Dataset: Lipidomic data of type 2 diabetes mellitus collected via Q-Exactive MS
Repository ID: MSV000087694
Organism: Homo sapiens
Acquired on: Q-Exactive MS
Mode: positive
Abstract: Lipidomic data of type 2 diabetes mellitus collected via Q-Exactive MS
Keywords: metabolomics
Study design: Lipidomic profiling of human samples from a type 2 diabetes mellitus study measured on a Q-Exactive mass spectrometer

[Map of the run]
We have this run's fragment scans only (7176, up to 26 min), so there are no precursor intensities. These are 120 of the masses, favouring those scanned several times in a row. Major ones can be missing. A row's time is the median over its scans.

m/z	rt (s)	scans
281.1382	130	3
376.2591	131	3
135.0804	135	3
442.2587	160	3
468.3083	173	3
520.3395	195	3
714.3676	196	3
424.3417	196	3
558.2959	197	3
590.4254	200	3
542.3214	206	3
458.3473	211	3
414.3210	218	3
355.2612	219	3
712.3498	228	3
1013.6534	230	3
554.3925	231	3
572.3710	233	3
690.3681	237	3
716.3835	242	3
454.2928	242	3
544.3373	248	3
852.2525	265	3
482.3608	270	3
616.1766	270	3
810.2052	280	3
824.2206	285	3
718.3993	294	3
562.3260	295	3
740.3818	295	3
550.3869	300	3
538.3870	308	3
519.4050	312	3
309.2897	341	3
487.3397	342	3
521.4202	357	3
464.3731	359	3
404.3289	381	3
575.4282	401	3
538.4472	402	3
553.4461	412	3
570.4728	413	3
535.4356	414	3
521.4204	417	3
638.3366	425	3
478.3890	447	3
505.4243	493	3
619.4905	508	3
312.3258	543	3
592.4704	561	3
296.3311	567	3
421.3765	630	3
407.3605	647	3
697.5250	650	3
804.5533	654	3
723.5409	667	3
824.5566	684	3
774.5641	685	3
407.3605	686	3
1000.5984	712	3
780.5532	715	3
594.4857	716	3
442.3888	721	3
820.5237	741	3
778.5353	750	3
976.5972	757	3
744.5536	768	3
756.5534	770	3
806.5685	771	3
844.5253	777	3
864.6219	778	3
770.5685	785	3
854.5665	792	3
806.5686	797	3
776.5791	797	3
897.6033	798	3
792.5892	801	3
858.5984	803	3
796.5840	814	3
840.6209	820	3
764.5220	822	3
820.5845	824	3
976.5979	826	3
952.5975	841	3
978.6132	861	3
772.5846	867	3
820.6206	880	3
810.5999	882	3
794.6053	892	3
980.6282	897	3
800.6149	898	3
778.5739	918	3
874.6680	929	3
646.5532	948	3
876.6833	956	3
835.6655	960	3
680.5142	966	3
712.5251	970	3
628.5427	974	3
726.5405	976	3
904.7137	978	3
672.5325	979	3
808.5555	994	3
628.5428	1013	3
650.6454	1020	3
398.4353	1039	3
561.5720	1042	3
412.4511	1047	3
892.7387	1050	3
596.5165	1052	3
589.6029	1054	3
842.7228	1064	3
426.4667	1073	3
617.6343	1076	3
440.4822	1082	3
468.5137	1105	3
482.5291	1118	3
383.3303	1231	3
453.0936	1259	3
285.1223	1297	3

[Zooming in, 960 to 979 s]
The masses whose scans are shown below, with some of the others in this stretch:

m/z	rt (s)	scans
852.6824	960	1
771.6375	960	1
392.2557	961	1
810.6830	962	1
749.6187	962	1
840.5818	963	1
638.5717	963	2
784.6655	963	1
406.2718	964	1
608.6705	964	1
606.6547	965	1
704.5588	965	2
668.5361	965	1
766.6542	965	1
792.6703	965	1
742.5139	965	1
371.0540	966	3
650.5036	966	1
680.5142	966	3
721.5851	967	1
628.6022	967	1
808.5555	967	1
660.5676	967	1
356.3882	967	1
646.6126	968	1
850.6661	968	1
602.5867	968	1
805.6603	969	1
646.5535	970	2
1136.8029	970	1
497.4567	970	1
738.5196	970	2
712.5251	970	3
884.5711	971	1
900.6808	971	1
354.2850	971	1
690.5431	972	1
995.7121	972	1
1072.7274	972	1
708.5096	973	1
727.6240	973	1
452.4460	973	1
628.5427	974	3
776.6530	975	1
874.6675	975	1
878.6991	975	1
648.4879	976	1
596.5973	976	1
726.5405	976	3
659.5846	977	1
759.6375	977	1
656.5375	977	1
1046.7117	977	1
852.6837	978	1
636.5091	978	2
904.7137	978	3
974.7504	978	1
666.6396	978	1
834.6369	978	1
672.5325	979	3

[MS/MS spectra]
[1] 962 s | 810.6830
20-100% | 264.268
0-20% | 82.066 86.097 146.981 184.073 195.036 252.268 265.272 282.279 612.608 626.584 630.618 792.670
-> Level 3: HexCer 18:1;O2/24:1 | C48H91NO8 | [M+H]+.
Peaks:
82.066 C5H8N+
282.279 C18H36NO+
612.608 C42H78NO+

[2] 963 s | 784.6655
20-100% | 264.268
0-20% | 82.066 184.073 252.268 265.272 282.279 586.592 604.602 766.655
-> HexCer 18:1;O2/22:0, C46H89NO8, [M+H]+; hexosylceramide by its class-specific fragments.
Peaks:
82.066 C5H8N+

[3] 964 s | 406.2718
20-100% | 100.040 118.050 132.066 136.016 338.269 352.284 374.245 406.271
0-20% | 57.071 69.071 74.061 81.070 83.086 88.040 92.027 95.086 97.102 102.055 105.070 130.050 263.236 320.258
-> Low-mass fragments fit 132.066 C5H10NO3+, 130.050 C5H8NO3+, 118.050 C4H8NO3+, 105.070 C8H9+, 102.055 C4H8NO2+, 100.040 C4H6NO2+, 97.102 C7H13+, 95.086 C7H11+, 88.040 C3H6NO2+, 83.086 C6H11+, 81.070 C6H9+, 74.061 C3H8NO+. Formula: undetermined. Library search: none.

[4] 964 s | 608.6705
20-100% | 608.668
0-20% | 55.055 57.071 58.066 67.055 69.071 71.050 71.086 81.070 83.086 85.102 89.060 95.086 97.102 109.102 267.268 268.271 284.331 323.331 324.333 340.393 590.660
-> Low-mass fragments fit 109.102 C8H13+, 97.102 C7H13+, 95.086 C7H11+, 89.060 C4H9O2+, 85.102 C6H13+, 83.086 C6H11+, 81.070 C6H9+, 71.086 C5H11+, 71.050 C4H7O+, 69.071 C5H9+. Possible markers: 89.060 (polyethylene glycol unit). Formula: undetermined. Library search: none.

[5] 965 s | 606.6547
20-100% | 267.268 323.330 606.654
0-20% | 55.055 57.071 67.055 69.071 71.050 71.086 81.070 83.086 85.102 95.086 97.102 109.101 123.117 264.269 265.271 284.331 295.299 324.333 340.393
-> Low-mass fragments fit 123.117 C9H15+, 109.101 C8H13+, 97.102 C7H13+, 95.086 C7H11+, 85.102 C6H13+, 83.086 C6H11+, 81.070 C6H9+, 71.086 C5H11+, 71.050 C4H7O+. Formula: undetermined. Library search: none.

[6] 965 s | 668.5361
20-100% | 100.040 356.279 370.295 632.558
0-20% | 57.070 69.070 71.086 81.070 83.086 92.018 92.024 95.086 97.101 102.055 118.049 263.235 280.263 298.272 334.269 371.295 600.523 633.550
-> Reads as inorganic or metal-containing ion. A better scan would help confirm this. (p = 0.65)

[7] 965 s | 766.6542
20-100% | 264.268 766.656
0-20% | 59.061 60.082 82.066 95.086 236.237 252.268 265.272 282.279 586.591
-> Appears at about the same time as scan 2, and together they fit one molecule, C46H89NO8, as [M+H]+ there and [M+H-H2O]+ here. That would make the ion C46H88NO7+.

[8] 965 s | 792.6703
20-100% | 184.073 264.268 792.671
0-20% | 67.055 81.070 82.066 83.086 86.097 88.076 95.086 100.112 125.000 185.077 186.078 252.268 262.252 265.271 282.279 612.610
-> Appears at about the same time as scan 1, and the two masses fit one molecule, C48H91NO8, as [M+H]+ there and [M+H-H2O]+ here. From this scan alone: Low-mass fragments fit 100.112 C6H14N+, 88.076 C4H10NO+, 86.097 C5H12N+, 83.086 C6H11+, 82.066 C5H8N+. Formula: undetermined. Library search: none.

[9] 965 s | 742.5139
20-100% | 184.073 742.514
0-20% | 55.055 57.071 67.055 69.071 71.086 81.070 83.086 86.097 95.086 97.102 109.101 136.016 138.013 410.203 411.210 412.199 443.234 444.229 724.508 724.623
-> Low-mass fragments fit 109.101 C8H13+, 97.102 C7H13+, 95.086 C7H11+, 86.097 C5H12N+, 83.086 C6H11+, 81.070 C6H9+, 71.086 C5H11+. Formula: undetermined. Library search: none.

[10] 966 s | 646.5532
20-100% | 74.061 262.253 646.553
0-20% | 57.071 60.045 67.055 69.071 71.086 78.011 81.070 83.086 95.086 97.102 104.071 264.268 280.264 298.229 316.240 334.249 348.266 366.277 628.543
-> Low-mass fragments fit 104.071 C4H10NO2+, 97.102 C7H13+, 95.086 C7H11+, 83.086 C6H11+, 81.070 C6H9+, 74.061 C3H8NO+, 71.086 C5H11+, 67.055 C5H7+. Formula: undetermined. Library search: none.

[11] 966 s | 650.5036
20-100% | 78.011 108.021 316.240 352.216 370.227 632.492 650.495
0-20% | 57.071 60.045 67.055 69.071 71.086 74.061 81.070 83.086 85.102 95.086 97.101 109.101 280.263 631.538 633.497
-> Low-mass fragments fit 109.101 C8H13+, 97.101 C7H13+, 95.086 C7H11+, 85.102 C6H13+, 83.086 C6H11+, 81.070 C6H9+, 74.061 C3H8NO+, 71.086 C5H11+, 67.055 C5H7+. Formula: undetermined. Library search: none.

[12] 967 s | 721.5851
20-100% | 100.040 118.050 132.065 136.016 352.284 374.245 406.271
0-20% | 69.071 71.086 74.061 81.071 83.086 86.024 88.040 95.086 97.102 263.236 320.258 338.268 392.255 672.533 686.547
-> Low-mass fragments fit 132.065 C5H10NO3+, 118.050 C4H8NO3+, 100.040 C4H6NO2+, 97.102 C7H13+, 95.086 C7H11+, 88.040 C3H6NO2+, 86.024 C3H4NO2+, 83.086 C6H11+, 81.071 C6H9+, 74.061 C3H8NO+, 71.086 C5H11+. Formula: undetermined. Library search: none.

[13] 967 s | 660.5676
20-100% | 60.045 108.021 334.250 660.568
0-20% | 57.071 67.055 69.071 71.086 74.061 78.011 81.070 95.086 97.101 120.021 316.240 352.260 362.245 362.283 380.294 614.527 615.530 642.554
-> Mass differences fit C2H6O to 614.527. Low-mass fragments fit 97.101 C7H13+, 95.086 C7H11+, 81.070 C6H9+, 74.061 C3H8NO+, 71.086 C5H11+, 69.071 C5H9+, 67.055 C5H7+. Formula: undetermined. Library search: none.

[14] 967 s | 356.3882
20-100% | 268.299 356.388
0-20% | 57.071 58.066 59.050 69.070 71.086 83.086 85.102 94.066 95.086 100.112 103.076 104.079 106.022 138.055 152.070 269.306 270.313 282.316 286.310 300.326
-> Best ion formula, uncertain: C23H50NO+.

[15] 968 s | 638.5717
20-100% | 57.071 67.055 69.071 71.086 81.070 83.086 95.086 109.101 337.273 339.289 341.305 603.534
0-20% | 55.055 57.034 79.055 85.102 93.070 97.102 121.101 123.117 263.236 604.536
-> diacylglycerol; DG 36:2; C39H72O5; [M+NH4]+.
Peaks:
55.055 C4H7+
57.034 C3H5O+
57.071 C4H9+
67.055 C5H7+
69.071 C5H9+
71.086 C5H11+
79.055 C6H7+
81.070 C6H9+
83.086 C6H11+
85.102 C6H13+
93.070 C7H9+
95.086 C7H11+
97.102 C7H13+
109.101 C8H13+
121.101 C9H13+
123.117 C9H15+

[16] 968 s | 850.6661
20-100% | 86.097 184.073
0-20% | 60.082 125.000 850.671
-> Likely the lipid PC O-42:5 (C50H92NO7P, [M+H]+). (p = 0.90).
Peaks:
86.097 C5H12N+
125.000 C2H6O4P+
184.073 C5H15NO4P+
850.671 C50H93NO7P+ (precursor)

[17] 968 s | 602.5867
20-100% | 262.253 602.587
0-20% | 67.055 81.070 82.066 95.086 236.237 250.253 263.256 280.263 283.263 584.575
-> The ion is C40H76NO2+.

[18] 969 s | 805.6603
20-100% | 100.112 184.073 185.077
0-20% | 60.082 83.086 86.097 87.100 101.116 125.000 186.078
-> Low-mass fragments fit 100.112 C6H14N+, 86.097 C5H12N+, 83.086 C6H11+. Formula: undetermined. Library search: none.

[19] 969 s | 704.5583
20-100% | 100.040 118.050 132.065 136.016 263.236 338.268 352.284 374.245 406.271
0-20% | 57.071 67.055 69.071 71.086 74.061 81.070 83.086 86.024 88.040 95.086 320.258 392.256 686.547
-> Low-mass fragments fit 132.065 C5H10NO3+, 118.050 C4H8NO3+, 100.040 C4H6NO2+, 95.086 C7H11+, 88.040 C3H6NO2+, 86.024 C3H4NO2+, 83.086 C6H11+, 81.070 C6H9+, 74.061 C3H8NO+, 69.071 C5H9+. Candidate ion formulas, none certain: C41H74N3O6+ 0.10. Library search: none.

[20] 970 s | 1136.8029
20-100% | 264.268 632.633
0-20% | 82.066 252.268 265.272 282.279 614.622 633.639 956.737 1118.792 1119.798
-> The ion is C60H114NO18+.

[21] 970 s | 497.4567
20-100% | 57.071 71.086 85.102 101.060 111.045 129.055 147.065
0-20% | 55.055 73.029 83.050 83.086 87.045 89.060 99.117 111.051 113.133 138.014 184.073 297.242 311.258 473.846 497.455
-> The ion is C31H61O4+. (p = 0.99). Class: Fatty Acyls.
Peaks:
55.055 C4H7+
57.071 C4H9+
71.086 C5H11+
73.029 C3H5O2+
83.050 C5H7O+
83.086 C6H11+
85.102 C6H13+
87.045 C4H7O2+
99.117 C7H15+
101.060 C5H9O2+
111.045 C6H7O2+
113.133 C8H17+
129.055 C6H9O3+
147.065 C6H11O4+
311.258 C19H35O3+
497.455 C31H61O4+ (precursor)

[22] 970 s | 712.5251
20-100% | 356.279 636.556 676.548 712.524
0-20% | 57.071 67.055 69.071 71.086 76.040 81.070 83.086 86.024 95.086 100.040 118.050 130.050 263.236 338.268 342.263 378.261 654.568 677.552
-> Low-mass fragments fit 130.050 C5H8NO3+, 118.050 C4H8NO3+, 100.040 C4H6NO2+, 95.086 C7H11+, 86.024 C3H4NO2+, 83.086 C6H11+, 81.070 C6H9+, 76.040 C2H6NO2+. Formula: undetermined. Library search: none.

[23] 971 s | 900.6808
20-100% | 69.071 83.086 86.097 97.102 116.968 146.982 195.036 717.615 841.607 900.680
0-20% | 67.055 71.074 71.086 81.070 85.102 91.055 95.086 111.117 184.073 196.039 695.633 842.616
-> Low-mass fragments fit 111.117 C8H15+, 97.102 C7H13+, 95.086 C7H11+, 91.055 C7H7+, 86.097 C5H12N+, 85.102 C6H13+, 83.086 C6H11+, 81.070 C6H9+, 71.086 C5H11+. Formula: undetermined. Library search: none.

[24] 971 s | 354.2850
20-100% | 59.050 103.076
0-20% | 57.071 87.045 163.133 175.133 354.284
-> Likely formula C17H36O6 ([M+NH4]+, ion C17H40NO6+). (p = 0.95). Class: Organooxygen compounds.
Structure candidates for C17H36O6 [M+NH4]+, most likely first:
CCCCOCCOCCOCOCCOCCOCCCC: 42%
none of these: 58%
Peaks:
59.050 C3H7O+
87.045 C4H7O2+
103.076 C5H11O2+
175.133 C9H19O3+
354.284 C17H40NO6+ (precursor)

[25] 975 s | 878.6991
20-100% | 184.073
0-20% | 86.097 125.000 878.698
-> Level 3: PC O-44:5 | C52H96NO7P | [M+H]+.
Peaks:
86.097 C5H12N+
125.000 C2H6O4P+
184.073 C5H15NO4P+
878.698 C52H97NO7P+ (precursor)

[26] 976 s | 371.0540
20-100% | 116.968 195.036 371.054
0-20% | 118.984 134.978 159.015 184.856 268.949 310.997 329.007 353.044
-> Reads as metal adduct ion. (p = 0.78)

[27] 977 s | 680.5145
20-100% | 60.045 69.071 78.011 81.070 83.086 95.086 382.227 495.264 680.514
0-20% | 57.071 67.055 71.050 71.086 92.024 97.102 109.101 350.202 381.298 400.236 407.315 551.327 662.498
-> Low-mass fragments fit 109.101 C8H13+, 97.102 C7H13+, 95.086 C7H11+, 92.024 C4H2N3+, 83.086 C6H11+, 81.070 C6H9+, 71.050 C4H7O+. Formula: undetermined. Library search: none.

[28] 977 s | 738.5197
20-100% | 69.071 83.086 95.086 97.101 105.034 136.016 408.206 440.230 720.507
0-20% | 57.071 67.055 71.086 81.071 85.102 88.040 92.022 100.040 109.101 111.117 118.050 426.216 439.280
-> Ion C37H66F2N9O4+; neutral C37H65F2N9O4, RDBE 9; structure open.
Peaks:
57.071 C4H9+
67.055 C5H7+
69.071 C5H9+
71.086 C5H11+
81.071 C6H9+
83.086 C6H11+
85.102 C6H13+
88.040 C3H6NO2+
95.086 C7H11+
97.101 C7H13+
100.040 C4H6NO2+
105.034 C7H5O+
109.101 C8H13+
111.117 C8H15+
118.050 C4H8NO3+
408.206 C19H27FN5O4+
426.216 C17H27FN8O4+•
439.280 C19H35N8O4+
440.230 C18H29FN8O4+•

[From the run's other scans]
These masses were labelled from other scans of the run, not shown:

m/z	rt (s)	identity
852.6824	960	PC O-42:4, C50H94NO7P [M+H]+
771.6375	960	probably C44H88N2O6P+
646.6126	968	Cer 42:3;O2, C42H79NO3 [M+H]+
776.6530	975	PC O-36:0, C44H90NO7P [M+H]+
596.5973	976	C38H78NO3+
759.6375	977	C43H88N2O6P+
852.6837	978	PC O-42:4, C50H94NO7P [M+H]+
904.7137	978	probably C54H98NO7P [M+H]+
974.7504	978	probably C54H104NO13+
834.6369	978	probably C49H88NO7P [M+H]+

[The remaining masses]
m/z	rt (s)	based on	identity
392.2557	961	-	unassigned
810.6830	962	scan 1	HexCer 18:1;O2/24:1, C48H91NO8 [M+H]+
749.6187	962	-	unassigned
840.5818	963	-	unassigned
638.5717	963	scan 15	DG 36:2, C39H72O5 [M+NH4]+
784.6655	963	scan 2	HexCer 18:1;O2/22:0, C46H89NO8 [M+H]+
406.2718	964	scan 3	unassigned
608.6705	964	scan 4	unassigned
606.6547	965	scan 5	unassigned
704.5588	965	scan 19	unassigned
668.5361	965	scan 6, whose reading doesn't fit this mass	unassigned
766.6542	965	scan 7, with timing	probably [M+H-H2O]+ of the molecule that gives 784.6655 (HexCer 18:1;O2/22:0)
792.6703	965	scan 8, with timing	probably [M+H-H2O]+ of the molecule that gives 810.6830 (HexCer 18:1;O2/24:1)
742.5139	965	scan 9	unassigned
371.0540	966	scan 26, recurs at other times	probably a metal adduct ion (perhaps background, or a peak's tail)
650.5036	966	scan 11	unassigned
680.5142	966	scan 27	unassigned
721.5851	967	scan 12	unassigned
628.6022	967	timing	probably [M+H-H2O]+ of the molecule that gives 646.6126 (Cer 42:3;O2)
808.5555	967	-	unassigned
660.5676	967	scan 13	unassigned
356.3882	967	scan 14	tentatively C23H50NO+
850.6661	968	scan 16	likely PC O-42:5, C50H92NO7P [M+H]+
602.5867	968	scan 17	probably C40H76NO2+
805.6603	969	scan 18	unassigned
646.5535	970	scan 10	unassigned
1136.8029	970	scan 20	probably C60H114NO18+
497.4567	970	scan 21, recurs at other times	C31H61O4+ (perhaps background, or a peak's tail)
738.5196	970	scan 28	C37H66F2N9O4+
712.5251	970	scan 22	unassigned
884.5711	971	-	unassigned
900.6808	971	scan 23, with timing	probably [M+Na]+ of the molecule that gives 878.6991 (PC O-44:5)
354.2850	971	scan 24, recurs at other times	probably C17H36O6 [M+NH4]+ (perhaps background, or a peak's tail)
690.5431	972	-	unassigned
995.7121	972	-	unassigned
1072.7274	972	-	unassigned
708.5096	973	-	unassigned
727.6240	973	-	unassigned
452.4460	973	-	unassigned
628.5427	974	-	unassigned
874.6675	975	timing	probably [M+Na]+ of the molecule that gives 852.6837 (PC O-42:4)
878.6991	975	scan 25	PC O-44:5, C52H96NO7P [M+H]+
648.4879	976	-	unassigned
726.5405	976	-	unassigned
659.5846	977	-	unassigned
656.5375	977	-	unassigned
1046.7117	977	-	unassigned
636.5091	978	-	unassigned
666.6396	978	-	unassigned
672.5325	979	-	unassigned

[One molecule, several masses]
- At 962 s, 2 masses probably come from one molecule, HexCer 18:1;O2/24:1 (C48H91NO8): 810.6830 [M+H]+ and 792.6703 [M+H-H2O]+.
- At 963 s, 2 masses probably come from one molecule, HexCer 18:1;O2/22:0 (C46H89NO8): 784.6655 [M+H]+ and 766.6542 [M+H-H2O]+.
- At 968 s, 2 masses probably come from one molecule, Cer 42:3;O2 (C42H79NO3): 646.6126 [M+H]+ and 628.6022 [M+H-H2O]+.
- At 975 s, 2 masses probably come from one molecule, PC O-44:5 (C52H96NO7P): 878.6991 [M+H]+ and 900.6808 [M+Na]+.
- At 978 s, 2 masses probably come from one molecule, PC O-42:4 (C50H94NO7P): 852.6837 [M+H]+ and 874.6675 [M+Na]+.